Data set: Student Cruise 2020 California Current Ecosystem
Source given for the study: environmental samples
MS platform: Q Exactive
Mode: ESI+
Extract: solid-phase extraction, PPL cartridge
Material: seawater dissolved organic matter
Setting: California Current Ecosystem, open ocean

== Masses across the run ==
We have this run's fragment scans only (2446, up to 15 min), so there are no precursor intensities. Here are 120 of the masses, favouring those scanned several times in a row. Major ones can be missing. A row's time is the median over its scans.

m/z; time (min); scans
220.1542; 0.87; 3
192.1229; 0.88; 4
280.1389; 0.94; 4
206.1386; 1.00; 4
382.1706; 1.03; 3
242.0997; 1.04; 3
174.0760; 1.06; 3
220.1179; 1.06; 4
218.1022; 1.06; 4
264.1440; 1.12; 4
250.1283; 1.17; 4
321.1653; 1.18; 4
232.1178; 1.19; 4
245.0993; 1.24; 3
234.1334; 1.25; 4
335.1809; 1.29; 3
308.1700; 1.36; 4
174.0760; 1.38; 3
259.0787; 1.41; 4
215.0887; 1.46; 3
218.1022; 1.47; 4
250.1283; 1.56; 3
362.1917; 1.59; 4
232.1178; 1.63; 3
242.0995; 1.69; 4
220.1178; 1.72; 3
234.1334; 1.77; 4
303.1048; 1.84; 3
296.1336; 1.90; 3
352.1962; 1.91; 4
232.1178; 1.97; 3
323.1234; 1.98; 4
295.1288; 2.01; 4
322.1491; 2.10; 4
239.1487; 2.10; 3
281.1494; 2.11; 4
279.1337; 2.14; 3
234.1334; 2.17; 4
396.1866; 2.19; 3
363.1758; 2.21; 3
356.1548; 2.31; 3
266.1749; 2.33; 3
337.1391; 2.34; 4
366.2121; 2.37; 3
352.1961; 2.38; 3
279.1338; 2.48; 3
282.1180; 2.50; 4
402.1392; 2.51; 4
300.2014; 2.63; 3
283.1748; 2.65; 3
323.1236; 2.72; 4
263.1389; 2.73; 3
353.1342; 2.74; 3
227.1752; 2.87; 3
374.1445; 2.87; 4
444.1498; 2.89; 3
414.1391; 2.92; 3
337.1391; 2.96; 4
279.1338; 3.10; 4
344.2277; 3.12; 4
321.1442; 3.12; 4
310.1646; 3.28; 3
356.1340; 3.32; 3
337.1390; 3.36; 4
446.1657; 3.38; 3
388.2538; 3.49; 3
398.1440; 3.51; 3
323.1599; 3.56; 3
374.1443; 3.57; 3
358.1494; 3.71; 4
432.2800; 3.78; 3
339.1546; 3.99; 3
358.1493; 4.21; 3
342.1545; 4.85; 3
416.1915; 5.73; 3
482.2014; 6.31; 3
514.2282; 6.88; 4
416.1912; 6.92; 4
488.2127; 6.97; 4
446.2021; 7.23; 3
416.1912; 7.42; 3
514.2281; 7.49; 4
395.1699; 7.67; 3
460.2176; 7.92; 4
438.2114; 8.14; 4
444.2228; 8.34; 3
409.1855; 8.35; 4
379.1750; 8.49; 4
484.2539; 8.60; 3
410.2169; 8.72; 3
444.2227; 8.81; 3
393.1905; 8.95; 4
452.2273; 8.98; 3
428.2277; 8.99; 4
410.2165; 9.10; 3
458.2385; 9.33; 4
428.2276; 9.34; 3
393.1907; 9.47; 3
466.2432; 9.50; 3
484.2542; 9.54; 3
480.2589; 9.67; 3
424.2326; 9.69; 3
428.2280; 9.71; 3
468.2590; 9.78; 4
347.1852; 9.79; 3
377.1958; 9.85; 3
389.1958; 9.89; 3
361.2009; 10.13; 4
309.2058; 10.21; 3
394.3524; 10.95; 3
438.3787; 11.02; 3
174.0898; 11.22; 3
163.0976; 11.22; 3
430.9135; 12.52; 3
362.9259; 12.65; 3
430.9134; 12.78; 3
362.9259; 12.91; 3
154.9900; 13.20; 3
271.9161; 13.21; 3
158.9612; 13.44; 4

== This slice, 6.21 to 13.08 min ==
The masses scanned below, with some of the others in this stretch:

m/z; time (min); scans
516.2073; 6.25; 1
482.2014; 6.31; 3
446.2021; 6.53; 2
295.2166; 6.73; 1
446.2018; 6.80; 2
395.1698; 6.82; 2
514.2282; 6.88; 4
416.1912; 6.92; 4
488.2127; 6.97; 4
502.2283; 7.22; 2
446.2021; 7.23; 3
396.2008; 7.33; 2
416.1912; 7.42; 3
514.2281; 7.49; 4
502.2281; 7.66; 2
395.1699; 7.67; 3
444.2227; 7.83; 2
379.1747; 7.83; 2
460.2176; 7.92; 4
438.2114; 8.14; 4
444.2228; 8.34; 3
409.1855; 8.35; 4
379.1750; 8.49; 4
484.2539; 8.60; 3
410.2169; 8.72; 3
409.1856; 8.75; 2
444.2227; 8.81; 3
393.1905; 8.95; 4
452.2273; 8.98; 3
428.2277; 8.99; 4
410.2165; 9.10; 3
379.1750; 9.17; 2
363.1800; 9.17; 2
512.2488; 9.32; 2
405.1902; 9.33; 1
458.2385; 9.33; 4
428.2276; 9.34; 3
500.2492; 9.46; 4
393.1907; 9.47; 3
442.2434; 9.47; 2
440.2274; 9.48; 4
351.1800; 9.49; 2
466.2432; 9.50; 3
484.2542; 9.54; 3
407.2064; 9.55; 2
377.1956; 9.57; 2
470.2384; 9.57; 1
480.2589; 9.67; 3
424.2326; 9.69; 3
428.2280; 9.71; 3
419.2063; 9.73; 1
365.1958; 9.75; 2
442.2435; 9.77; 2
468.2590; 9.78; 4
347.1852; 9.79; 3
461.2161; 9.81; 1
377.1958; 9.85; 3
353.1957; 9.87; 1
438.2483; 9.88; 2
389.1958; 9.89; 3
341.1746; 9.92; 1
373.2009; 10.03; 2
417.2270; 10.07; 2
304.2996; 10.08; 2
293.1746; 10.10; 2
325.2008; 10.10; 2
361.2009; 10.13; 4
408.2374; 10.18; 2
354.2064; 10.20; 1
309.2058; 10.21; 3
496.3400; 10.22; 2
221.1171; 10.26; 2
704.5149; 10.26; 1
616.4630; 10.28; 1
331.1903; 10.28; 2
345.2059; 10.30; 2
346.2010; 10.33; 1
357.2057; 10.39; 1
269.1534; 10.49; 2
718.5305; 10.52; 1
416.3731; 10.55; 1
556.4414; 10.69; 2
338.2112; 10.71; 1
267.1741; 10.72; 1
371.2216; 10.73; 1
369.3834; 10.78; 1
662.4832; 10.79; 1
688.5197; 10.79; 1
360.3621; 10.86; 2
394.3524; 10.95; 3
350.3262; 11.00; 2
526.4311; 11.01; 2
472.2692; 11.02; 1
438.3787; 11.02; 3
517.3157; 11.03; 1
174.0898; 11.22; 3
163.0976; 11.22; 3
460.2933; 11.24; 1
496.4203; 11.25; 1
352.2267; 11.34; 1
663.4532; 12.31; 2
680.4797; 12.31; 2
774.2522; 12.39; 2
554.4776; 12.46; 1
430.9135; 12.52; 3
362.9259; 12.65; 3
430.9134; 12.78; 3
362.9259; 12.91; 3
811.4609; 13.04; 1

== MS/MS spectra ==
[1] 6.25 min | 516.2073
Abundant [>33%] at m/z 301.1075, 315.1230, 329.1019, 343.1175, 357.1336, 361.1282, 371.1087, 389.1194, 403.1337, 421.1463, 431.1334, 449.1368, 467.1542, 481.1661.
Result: Ion formula probably C23H34NO12+.

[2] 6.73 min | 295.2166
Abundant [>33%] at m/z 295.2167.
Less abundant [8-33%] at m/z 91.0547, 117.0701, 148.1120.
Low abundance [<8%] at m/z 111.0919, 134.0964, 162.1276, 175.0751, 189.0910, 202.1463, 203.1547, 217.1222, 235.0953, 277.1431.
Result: The ion is C20H27N2+.
Fragment ions: 91.0547 C7H7+ | 111.0919 C6H11N2+ | 117.0701 C9H9+ | 134.0964 C9H12N+ | 148.1120 C10H14N+ | 162.1276 C11H16N+ | 202.1463 C13H18N2+• | 203.1547 C13H19N2+ | 295.2167 C20H27N2+ (precursor)

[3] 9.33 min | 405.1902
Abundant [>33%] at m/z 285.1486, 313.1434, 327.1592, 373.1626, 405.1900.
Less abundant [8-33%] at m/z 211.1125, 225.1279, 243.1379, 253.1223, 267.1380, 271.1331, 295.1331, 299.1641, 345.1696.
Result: The ion is C22H29O7+.
Fragment ions: 211.1125 C15H15O+ | 225.1279 C16H17O+ | 243.1379 C16H19O2+ | 253.1223 C17H17O2+ | 267.1380 C18H19O2+ | 271.1331 C17H19O3+ | 285.1486 C18H21O3+ | 295.1331 C19H19O3+ | 299.1641 C19H23O3+ | 313.1434 C19H21O4+ | 327.1592 C20H23O4+ | 345.1696 C20H25O5+ | 405.1900 C22H29O7+ (precursor)

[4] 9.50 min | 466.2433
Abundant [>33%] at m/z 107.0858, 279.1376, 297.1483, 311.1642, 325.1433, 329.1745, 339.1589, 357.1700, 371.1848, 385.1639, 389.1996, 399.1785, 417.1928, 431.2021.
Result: Likely formula C24H32O8 ([M+NH4]+, ion C24H36NO8+).

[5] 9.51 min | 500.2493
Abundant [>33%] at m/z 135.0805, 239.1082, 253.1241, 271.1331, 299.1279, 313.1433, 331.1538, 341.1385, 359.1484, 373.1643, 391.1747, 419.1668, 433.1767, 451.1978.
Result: Ion formula probably C24H38NO10+.

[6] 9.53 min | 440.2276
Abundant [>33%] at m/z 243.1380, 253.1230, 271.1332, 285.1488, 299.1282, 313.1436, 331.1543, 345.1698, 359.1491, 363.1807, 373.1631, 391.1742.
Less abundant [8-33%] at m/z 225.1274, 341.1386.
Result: Likely formula C22H30O8 ([M+NH4]+, ion C22H34NO8+).
Fragment ions: 225.1274 C16H17O+ | 243.1380 C16H19O2+ | 313.1436 C19H21O4+ | 331.1543 C19H23O5+ | 341.1386 C20H21O5+ | 345.1698 C20H25O5+ | 359.1491 C20H23O6+ | 363.1807 C20H27O6+

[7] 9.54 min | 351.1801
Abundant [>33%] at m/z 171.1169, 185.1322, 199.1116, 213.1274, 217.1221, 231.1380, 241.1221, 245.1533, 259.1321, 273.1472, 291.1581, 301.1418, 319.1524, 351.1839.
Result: Likely formula C19H26O6 ([M+H]+, ion C19H27O6+).
Fragment ions: 171.1169 C13H15+ | 185.1322 C14H17+ | 199.1116 C14H15O+ | 213.1274 C15H17O+ | 217.1221 C14H17O2+ | 231.1380 C15H19O2+ | 241.1221 C16H17O2+ | 245.1533 C16H21O2+ | 351.1839 C19H27O6+ (precursor)

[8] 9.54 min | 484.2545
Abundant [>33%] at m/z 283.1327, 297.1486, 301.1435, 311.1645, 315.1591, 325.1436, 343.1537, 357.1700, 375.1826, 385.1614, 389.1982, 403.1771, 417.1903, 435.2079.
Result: The ion is C24H38NO9+.

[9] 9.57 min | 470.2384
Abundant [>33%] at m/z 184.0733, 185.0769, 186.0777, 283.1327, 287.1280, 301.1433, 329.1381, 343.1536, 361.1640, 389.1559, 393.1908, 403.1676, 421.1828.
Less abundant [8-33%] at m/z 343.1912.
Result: No confident formula. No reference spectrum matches.

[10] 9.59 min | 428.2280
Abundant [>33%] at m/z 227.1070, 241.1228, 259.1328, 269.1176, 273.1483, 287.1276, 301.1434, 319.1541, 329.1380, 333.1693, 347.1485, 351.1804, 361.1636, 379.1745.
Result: Likely formula C21H30O8 ([M+NH4]+, ion C21H34NO8+).
Fragment ions: 227.1070 C15H15O2+ | 301.1434 C18H21O4+ | 319.1541 C18H23O5+ | 333.1693 C19H25O5+ | 351.1804 C19H27O6+

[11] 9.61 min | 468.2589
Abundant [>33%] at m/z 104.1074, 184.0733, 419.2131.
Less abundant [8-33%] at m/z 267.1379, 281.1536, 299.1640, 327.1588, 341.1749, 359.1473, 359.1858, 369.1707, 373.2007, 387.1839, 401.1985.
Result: Low-mass fragments fit 104.1074 C5H14NO+. No confident formula. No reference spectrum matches.

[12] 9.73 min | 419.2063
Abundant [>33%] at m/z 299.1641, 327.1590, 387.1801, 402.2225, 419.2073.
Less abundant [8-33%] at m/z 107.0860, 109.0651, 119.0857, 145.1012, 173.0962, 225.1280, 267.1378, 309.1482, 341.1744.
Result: The ion is C23H31O7+.
Fragment ions: 107.0860 C8H11+ | 109.0651 C7H9O+ | 119.0857 C9H11+ | 145.1012 C11H13+ | 173.0962 C12H13O+ | 225.1280 C16H17O+ | 267.1378 C18H19O2+ | 299.1641 C19H23O3+ | 327.1590 C20H23O4+ | 387.1801 C22H27O6+ | 419.2073 C23H31O7+ (precursor)

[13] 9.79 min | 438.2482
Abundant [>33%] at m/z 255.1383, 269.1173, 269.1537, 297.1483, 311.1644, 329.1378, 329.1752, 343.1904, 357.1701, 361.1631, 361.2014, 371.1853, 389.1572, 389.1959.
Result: Likely formula C23H32O7 ([M+NH4]+, ion C23H36NO7+).
Fragment ions: 311.1644 C20H23O3+ | 329.1752 C20H25O4+ | 343.1904 C21H27O4+ | 357.1701 C21H25O5+ | 361.2014 C21H29O5+ | 371.1853 C22H27O5+ | 389.1959 C22H29O6+

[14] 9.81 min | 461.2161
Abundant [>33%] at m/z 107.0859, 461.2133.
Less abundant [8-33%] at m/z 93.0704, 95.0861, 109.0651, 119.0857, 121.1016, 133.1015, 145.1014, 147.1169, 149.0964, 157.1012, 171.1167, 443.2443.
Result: Ion formula probably C23H34NaO8+. This ion alone may not settle the call.
Fragment ions: 93.0704 C7H9+ | 95.0861 C7H11+ | 107.0859 C8H11+ | 109.0651 C7H9O+ | 119.0857 C9H11+ | 121.1016 C9H13+ | 133.1015 C10H13+ | 145.1014 C11H13+ | 147.1169 C11H15+ | 149.0964 C10H13O+ | 157.1012 C12H13+ | 171.1167 C13H15+ | 461.2133 C23H34NaO8+ (precursor)

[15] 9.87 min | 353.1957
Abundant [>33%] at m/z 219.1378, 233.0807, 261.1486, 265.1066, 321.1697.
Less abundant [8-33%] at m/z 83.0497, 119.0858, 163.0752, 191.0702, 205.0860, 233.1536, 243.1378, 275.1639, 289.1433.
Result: Likely formula C19H28O6 ([M+H]+, ion C19H29O6+).
Fragment ions: 83.0497 C5H7O+ | 119.0858 C9H11+ | 163.0752 C10H11O2+ | 191.0702 C11H11O3+ | 205.0860 C12H13O3+ | 219.1378 C14H19O2+ | 233.1536 C15H21O2+ | 243.1378 C16H19O2+ | 261.1486 C16H21O3+ | 275.1639 C17H23O3+ | 289.1433 C17H21O4+ | 321.1697 C18H25O5+

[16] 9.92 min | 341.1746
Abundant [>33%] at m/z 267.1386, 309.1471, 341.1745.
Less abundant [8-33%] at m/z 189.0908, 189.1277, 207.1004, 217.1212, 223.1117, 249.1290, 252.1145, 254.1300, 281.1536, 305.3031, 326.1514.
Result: The ion is C21H25O4+.
Fragment ions: 189.0908 C12H13O2+ | 189.1277 C13H17O+ | 223.1117 C16H15O+ | 249.1290 C18H17O+ | 252.1145 C17H16O2+• | 254.1300 C17H18O2+• | 267.1386 C18H19O2+ | 281.1536 C19H21O2+ | 326.1514 C20H22O4+• | 341.1745 C21H25O4+ (precursor)

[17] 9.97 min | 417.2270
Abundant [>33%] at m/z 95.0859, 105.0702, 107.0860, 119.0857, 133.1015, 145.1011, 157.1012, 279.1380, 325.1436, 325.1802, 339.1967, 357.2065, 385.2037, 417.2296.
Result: The ion is C24H33O6+.
Fragment ions: 95.0859 C7H11+ | 105.0702 C8H9+ | 107.0860 C8H11+ | 119.0857 C9H11+ | 133.1015 C10H13+ | 145.1011 C11H13+ | 157.1012 C12H13+ | 325.1802 C21H25O3+ | 339.1967 C22H27O3+ | 357.2065 C22H29O4+ | 417.2296 C24H33O6+ (precursor)

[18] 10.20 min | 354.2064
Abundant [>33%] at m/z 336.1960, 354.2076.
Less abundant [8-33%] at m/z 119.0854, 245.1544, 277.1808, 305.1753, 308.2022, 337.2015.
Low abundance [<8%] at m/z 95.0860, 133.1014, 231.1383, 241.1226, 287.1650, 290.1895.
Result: The ion is C22H28NO3+.
Fragment ions: 95.0860 C7H11+ | 119.0854 C9H11+ | 133.1014 C10H13+ | 231.1383 C15H19O2+ | 241.1226 C16H17O2+ | 245.1544 C16H21O2+ | 277.1808 C17H25O3+ | 287.1650 C18H23O3+ | 308.2022 C21H26NO+ | 336.1960 C22H26NO2+ | 354.2076 C22H28NO3+ (precursor)

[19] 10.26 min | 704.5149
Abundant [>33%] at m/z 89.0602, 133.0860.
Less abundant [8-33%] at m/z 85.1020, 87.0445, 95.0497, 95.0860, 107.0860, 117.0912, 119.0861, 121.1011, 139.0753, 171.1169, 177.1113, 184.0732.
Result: Likely formula C34H70O13 ([M+NH4]+, ion C34H74NO13+).
Fragment ions: 85.1020 C6H13+ | 87.0445 C4H7O2+ | 89.0602 C4H9O2+ | 95.0497 C6H7O+ | 95.0860 C7H11+ | 107.0860 C8H11+ | 117.0912 C6H13O2+ | 119.0861 C9H11+ | 121.1011 C9H13+ | 133.0860 C6H13O3+ | 139.0753 C8H11O2+ | 171.1169 C13H15+
Chance of each structure for C34H70O13 [M+NH4]+: CCCCCCCCCCOCCOCCOCCOCCOCCOCCOCCOCCOCCOCCOCCOCCO, p=41% | CCCCCCCCCCC(O)COCCOCCOCCOCCOCCOCCOCCOCCOCCOCCOCCO, p=4% | none of these, p=55%

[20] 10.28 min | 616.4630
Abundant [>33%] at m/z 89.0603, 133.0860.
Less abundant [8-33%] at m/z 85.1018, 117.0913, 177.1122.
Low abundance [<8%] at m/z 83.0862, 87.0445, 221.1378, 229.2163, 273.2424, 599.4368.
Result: Level 3: related to the [M+NH4]+ ion of Polidocanol, CCCCCCCCCCCCOCCOCCOCCOCCOCCOCCOCCOCCOCCO, with +O (+15.9949 Da). Formula C30H62O11, [M+NH4]+. The formula is firmer than the structure.
Fragment ions: 83.0862 C6H11+ | 85.1018 C6H13+ | 87.0445 C4H7O2+ | 89.0603 C4H9O2+ | 117.0913 C6H13O2+ | 133.0860 C6H13O3+ | 177.1122 C8H17O4+ | 229.2163 C14H29O2+ | 273.2424 C16H33O3+ | 599.4368 C30H63O11+

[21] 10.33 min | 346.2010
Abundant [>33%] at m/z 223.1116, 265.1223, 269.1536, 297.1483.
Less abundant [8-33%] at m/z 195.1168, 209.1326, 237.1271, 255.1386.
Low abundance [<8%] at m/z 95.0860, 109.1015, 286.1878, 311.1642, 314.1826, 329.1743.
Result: Likely formula C20H24O4 ([M+NH4]+, ion C20H28NO4+).
Fragment ions: 95.0860 C7H11+ | 109.1015 C8H13+ | 195.1168 C15H15+ | 209.1326 C16H17+ | 237.1271 C17H17O+ | 255.1386 C17H19O2+ | 265.1223 C18H17O2+ | 269.1536 C18H21O2+ | 297.1483 C19H21O3+ | 311.1642 C20H23O3+

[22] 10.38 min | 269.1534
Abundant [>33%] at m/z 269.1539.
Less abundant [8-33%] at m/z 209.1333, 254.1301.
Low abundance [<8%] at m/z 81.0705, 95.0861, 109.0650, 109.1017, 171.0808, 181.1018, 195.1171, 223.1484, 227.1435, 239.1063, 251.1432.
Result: The ion is C18H21O2+.
Fragment ions: 81.0705 C6H9+ | 95.0861 C7H11+ | 109.0650 C7H9O+ | 109.1017 C8H13+ | 171.0808 C12H11O+ | 181.1018 C14H13+ | 195.1171 C15H15+ | 209.1333 C16H17+ | 223.1484 C17H19+ | 227.1435 C16H19O+ | 239.1063 C16H15O2+ | 251.1432 C18H19O+ | 254.1301 C17H18O2+• | 269.1539 C18H21O2+ (precursor)

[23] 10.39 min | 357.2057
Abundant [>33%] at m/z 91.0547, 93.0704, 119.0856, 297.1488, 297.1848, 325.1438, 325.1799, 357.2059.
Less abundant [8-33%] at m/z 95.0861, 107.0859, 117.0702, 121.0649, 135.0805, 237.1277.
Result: The ion is C22H29O4+.
Fragment ions: 91.0547 C7H7+ | 93.0704 C7H9+ | 95.0861 C7H11+ | 107.0859 C8H11+ | 117.0702 C9H9+ | 119.0856 C9H11+ | 121.0649 C8H9O+ | 135.0805 C9H11O+ | 237.1277 C17H17O+ | 297.1488 C19H21O3+ | 297.1848 C20H25O2+ | 325.1799 C21H25O3+ | 357.2059 C22H29O4+ (precursor)

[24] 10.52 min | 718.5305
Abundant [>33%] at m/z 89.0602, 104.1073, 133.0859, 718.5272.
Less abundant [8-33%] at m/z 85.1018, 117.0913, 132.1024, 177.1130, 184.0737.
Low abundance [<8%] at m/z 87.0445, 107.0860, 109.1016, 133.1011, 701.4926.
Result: Ion formula probably C35H76NO13+. Class: Organooxygen compounds.
Fragment ions: 85.1018 C6H13+ | 87.0445 C4H7O2+ | 89.0602 C4H9O2+ | 107.0860 C8H11+ | 109.1016 C8H13+ | 117.0913 C6H13O2+ | 133.0859 C6H13O3+ | 133.1011 C10H13+ | 177.1130 C8H17O4+ | 718.5272 C35H76NO13+ (precursor)

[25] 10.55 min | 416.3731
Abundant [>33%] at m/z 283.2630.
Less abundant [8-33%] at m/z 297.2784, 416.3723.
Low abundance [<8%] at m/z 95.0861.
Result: Ion formula probably C24H50NO4+.
Fragment ions: 283.2630 C18H35O2+ | 416.3723 C24H50NO4+ (precursor)

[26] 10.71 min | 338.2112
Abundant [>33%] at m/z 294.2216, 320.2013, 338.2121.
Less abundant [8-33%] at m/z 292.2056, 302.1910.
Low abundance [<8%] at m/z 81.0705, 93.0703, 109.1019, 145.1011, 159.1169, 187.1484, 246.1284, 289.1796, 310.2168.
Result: The ion is C22H28NO2+.
Fragment ions: 81.0705 C6H9+ | 93.0703 C7H9+ | 109.1019 C8H13+ | 145.1011 C11H13+ | 159.1169 C12H15+ | 187.1484 C14H19+ | 294.2216 C21H28N+ | 302.1910 C22H24N+ | 310.2168 C21H28NO+ | 320.2013 C22H26NO+ | 338.2121 C22H28NO2+ (precursor)

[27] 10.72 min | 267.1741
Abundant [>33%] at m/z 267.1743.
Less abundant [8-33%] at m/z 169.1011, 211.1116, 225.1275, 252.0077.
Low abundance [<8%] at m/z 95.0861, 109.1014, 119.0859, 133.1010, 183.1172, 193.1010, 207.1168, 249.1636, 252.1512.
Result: The ion is C19H23O+.
Fragment ions: 95.0861 C7H11+ | 109.1014 C8H13+ | 119.0859 C9H11+ | 133.1010 C10H13+ | 169.1011 C13H13+ | 183.1172 C14H15+ | 193.1010 C15H13+ | 207.1168 C16H15+ | 211.1116 C15H15O+ | 225.1275 C16H17O+ | 249.1636 C19H21+ | 252.1512 C18H20O+• | 267.1743 C19H23O+ (precursor)

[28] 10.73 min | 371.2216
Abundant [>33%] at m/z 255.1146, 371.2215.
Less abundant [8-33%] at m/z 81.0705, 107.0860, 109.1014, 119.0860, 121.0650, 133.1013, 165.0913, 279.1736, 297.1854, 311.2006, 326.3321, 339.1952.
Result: The ion is C23H31O4+.
Fragment ions: 81.0705 C6H9+ | 107.0860 C8H11+ | 109.1014 C8H13+ | 119.0860 C9H11+ | 121.0650 C8H9O+ | 133.1013 C10H13+ | 165.0913 C10H13O2+ | 297.1854 C20H25O2+ | 311.2006 C21H27O2+ | 339.1952 C22H27O3+ | 371.2215 C23H31O4+ (precursor)

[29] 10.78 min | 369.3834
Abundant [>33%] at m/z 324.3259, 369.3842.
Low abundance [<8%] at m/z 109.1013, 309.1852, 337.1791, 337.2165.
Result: Likely Stearamidopropyl dimethylamine, CCCCCCCCCCCCCCCCCC(=O)NCCCN(C)C or a close isomer (C23H48N2O, [M+H]+). Class: Fatty Acyls.
Fragment ions: 324.3259 C21H42NO+ | 369.3842 C23H49N2O+ (precursor)

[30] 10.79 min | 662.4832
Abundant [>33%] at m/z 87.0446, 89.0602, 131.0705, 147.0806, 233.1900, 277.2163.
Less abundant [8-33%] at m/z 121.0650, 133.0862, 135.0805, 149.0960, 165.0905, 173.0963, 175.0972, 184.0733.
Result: Likely formula C35H64O10 ([M+NH4]+, ion C35H68NO10+).
Fragment ions: 87.0446 C4H7O2+ | 121.0650 C8H9O+ | 131.0705 C6H11O3+ | 135.0805 C9H11O+ | 147.0806 C10H11O+ | 149.0960 C10H13O+ | 165.0905 C10H13O2+ | 173.0963 C12H13O+ | 175.0972 C8H15O4+ | 233.1900 C16H25O+ | 277.2163 C18H29O2+

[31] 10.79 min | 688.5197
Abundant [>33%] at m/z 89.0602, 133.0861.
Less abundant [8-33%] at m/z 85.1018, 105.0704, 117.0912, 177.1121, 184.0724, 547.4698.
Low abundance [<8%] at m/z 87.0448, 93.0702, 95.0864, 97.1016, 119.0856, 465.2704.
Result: Likely formula C34H70O12 ([M+NH4]+, ion C34H74NO12+).
Fragment ions: 85.1018 C6H13+ | 87.0448 C4H7O2+ | 89.0602 C4H9O2+ | 93.0702 C7H9+ | 95.0864 C7H11+ | 97.1016 C7H13+ | 105.0704 C8H9+ | 117.0912 C6H13O2+ | 119.0856 C9H11+ | 133.0861 C6H13O3+ | 177.1121 C8H17O4+
Chance of each structure for C34H70O12 [M+NH4]+: CCCCCCCCCCCCOCCOCCOCCOCCOCCOCCOCCOCCOCCOCCOCCO, p=50% | none of these, p=50%

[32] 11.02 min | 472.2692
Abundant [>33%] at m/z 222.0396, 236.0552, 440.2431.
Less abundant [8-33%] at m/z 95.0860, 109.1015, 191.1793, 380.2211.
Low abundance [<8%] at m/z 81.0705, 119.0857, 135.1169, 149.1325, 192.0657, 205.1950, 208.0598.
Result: The ion is C27H38NO6+.
Fragment ions: 81.0705 C6H9+ | 95.0860 C7H11+ | 109.1015 C8H13+ | 119.0857 C9H11+ | 135.1169 C10H15+ | 149.1325 C11H17+ | 191.1793 C14H23+ | 192.0657 C10H10NO3+ | 205.1950 C15H25+ | 222.0396 C10H8NO5+ | 236.0552 C11H10NO5+ | 440.2431 C26H34NO5+

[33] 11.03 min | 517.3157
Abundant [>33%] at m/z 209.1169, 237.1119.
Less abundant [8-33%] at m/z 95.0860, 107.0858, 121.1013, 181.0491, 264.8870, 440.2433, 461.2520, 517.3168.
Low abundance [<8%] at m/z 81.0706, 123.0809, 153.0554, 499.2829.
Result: The ion is C30H45O7+.
Fragment ions: 81.0706 C6H9+ | 95.0860 C7H11+ | 107.0858 C8H11+ | 121.1013 C9H13+ | 123.0809 C8H11O+ | 153.0554 C8H9O3+ | 181.0491 C9H9O4+ | 209.1169 C12H17O3+ | 237.1119 C13H17O4+ | 517.3168 C30H45O7+ (precursor)

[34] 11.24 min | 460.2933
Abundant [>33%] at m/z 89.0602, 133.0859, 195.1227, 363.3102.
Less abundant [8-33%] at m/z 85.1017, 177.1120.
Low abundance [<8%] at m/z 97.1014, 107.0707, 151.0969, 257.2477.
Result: Likely CCCCCCCCCCCCOCCOCCOCCOCCOS(=O)(=O)O or a close isomer (C20H42O8S, [M+NH4]+). Class: Organic sulfuric acids and derivatives.
Fragment ions: 85.1017 C6H13+ | 89.0602 C4H9O2+ | 107.0707 C4H11O3+ | 133.0859 C6H13O3+ | 151.0969 C6H15O4+ | 177.1120 C8H17O4+ | 195.1227 C8H19O5+ | 257.2477 C16H33O2+ | 363.3102 C20H43O5+

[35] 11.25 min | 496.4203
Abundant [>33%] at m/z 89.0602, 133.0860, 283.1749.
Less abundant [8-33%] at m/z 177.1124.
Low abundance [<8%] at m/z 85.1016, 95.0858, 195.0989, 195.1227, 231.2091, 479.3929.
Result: Likely formula C26H54O7 ([M+NH4]+, ion C26H58NO7+). Class: Organooxygen compounds.
Fragment ions: 85.1016 C6H13+ | 195.1227 C8H19O5+ | 283.1749 C12H27O7+

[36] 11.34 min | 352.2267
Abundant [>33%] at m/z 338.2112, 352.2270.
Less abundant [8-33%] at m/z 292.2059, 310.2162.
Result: Likely formula C23H29NO2 ([M+H]+, ion C23H30NO2+).
Fragment ions: 292.2059 C21H26N+ | 338.2112 C22H28NO2+ | 352.2270 C23H30NO2+ (precursor)

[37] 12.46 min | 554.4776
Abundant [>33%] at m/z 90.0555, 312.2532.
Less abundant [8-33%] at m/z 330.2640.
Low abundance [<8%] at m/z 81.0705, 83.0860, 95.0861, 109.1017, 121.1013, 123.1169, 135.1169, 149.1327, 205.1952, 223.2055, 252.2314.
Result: The ion is C33H64NO5+. Class: Carboxylic acids and derivatives.
Fragment ions: 81.0705 C6H9+ | 83.0860 C6H11+ | 90.0555 C3H8NO2+ | 95.0861 C7H11+ | 109.1017 C8H13+ | 121.1013 C9H13+ | 123.1169 C9H15+ | 135.1169 C10H15+ | 149.1327 C11H17+ | 205.1952 C15H25+ | 223.2055 C15H27O+ | 312.2532 C18H34NO3+ | 330.2640 C18H36NO4+

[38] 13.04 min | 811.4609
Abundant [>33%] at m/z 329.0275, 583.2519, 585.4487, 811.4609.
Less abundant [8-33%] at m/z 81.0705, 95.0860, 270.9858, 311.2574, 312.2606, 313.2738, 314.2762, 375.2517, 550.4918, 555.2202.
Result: Low-mass fragments fit 95.0860 C7H11+, 81.0705 C6H9+. No confident formula. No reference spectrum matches.

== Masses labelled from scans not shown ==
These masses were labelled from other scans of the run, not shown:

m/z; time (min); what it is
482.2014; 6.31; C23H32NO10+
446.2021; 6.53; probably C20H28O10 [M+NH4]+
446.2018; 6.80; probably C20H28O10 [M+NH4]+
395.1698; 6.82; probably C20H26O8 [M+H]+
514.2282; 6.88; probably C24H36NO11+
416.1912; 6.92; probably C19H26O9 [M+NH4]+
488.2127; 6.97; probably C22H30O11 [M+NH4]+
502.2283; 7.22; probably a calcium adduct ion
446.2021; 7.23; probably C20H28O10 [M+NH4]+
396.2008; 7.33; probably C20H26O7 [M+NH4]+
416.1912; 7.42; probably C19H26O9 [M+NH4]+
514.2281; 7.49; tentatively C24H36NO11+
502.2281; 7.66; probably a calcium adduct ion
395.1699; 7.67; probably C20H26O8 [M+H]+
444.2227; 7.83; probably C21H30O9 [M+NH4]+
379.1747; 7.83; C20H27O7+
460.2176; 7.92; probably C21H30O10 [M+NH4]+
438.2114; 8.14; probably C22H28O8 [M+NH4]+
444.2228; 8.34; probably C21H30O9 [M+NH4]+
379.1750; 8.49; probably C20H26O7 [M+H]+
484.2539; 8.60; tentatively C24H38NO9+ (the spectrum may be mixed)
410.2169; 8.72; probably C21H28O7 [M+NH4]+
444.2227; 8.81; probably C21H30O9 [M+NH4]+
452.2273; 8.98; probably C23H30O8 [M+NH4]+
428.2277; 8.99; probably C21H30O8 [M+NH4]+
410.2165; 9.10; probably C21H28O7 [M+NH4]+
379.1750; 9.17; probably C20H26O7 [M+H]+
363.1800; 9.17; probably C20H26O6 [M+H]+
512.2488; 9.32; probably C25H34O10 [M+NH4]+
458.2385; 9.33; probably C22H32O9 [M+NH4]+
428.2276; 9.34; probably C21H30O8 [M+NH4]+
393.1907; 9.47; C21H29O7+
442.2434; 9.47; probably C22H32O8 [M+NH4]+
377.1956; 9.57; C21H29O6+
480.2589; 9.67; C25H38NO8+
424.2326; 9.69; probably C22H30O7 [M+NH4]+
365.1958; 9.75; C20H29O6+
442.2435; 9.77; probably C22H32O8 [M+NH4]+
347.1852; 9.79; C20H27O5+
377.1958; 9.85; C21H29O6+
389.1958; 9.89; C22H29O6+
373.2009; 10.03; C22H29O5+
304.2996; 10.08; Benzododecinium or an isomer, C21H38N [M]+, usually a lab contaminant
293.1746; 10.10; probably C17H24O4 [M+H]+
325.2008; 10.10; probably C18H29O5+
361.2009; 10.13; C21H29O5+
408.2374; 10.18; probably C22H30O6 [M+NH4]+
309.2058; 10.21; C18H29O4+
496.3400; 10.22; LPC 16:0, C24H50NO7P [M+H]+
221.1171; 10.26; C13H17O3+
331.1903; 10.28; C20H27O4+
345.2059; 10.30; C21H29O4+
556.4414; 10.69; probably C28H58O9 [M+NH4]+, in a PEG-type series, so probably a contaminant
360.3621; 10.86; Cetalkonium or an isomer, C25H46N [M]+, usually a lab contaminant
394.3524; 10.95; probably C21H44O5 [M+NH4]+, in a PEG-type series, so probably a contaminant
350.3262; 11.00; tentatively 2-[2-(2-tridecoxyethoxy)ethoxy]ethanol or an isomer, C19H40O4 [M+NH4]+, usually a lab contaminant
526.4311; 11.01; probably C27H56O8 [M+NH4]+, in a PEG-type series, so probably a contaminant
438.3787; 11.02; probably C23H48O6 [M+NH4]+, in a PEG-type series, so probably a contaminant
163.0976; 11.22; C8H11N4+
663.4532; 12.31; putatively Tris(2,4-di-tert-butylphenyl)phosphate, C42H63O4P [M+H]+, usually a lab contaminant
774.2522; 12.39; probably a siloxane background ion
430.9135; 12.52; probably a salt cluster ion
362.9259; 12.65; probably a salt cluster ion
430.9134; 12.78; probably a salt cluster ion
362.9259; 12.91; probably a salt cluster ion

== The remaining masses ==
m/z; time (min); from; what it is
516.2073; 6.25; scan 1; tentatively C23H34NO12+
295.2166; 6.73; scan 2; C20H27N2+
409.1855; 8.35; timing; probably [M+H-H2O]+ of the molecule that gives 444.2228 (C21H30O9)
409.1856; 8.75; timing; probably [M+H-H2O]+ of the molecule that gives 444.2227 (C21H30O9)
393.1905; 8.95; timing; probably [M+H-H2O]+ of the molecule that gives 428.2277 (C21H30O8)
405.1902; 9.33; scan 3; C22H29O7+
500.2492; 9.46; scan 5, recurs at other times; tentatively C24H38NO10+ (perhaps background, or a peak's tail)
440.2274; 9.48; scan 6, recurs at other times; probably C22H30O8 [M+NH4]+ (perhaps background, or a peak's tail)
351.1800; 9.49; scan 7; probably C19H26O6 [M+H]+
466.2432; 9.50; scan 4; probably C24H32O8 [M+NH4]+
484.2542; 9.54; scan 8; probably C24H38NO9+
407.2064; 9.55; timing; probably [M+H-H2O]+ of the molecule that gives 442.2434 (C22H32O8)
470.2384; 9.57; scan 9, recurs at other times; unassigned (perhaps background, or a peak's tail)
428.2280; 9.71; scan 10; probably C21H30O8 [M+NH4]+
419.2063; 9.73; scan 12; C23H31O7+
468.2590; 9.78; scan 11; unassigned
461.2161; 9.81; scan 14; tentatively C23H34NaO8+
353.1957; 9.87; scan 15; probably C19H28O6 [M+H]+
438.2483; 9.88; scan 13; probably C23H32O7 [M+NH4]+
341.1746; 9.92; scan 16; C21H25O4+
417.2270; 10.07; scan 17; C24H33O6+
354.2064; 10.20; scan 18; C22H28NO3+
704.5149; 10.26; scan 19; probably C34H70O13 [M+NH4]+
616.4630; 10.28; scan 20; probably C30H62O11 [M+NH4]+
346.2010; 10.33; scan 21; probably C20H24O4 [M+NH4]+
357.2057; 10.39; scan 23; C22H29O4+
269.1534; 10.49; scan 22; C18H21O2+
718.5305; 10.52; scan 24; tentatively C35H76NO13+
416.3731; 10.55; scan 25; tentatively C24H50NO4+
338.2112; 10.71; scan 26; C22H28NO2+
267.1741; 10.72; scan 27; C19H23O+
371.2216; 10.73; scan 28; C23H31O4+
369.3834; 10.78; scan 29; likely Stearamidopropyl dimethylamine or an isomer, C23H48N2O [M+H]+, usually a lab contaminant
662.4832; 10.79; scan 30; probably C35H64O10 [M+NH4]+
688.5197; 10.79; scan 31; probably C34H70O12 [M+NH4]+, in a PEG-type series, so probably a contaminant
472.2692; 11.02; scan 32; C27H38NO6+
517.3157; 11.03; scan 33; C30H45O7+
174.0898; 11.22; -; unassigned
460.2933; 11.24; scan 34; likely CCCCCCCCCCCCOCCOCCOCCOCCOS(=O)(=O)O or an isomer, C20H42O8S [M+NH4]+, usually a lab contaminant
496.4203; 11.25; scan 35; probably C26H54O7 [M+NH4]+, in a PEG-type series, so probably a contaminant
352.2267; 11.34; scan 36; probably C23H29NO2 [M+H]+
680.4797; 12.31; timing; probably [M+NH4]+ of the molecule that gives 663.4532 (putatively Tris(2,4-di-tert-butylphenyl)phosphate), usually a lab contaminant
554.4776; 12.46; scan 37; C33H64NO5+
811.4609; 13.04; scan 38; unassigned

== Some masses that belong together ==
- At 8.34 min, 2 masses probably come from one molecule, C21H30O9: 444.2228 [M+NH4]+ and 409.1855 [M+H-H2O]+.
- At 8.81 min, 2 masses probably come from one molecule, C21H30O9: 444.2227 [M+NH4]+ and 409.1856 [M+H-H2O]+.
- At 8.99 min, 2 masses probably come from one molecule, C21H30O8: 428.2277 [M+NH4]+ and 393.1905 [M+H-H2O]+.
- At 9.47 min, 2 masses probably come from one molecule, C22H32O8: 442.2434 [M+NH4]+ and 407.2064 [M+H-H2O]+.
- At 12.31 min, 2 masses probably come from one molecule, putatively Tris(2,4-di-tert-butylphenyl)phosphate (C42H63O4P), usually a lab contaminant: 663.4532 [M+H]+ and 680.4797 [M+NH4]+.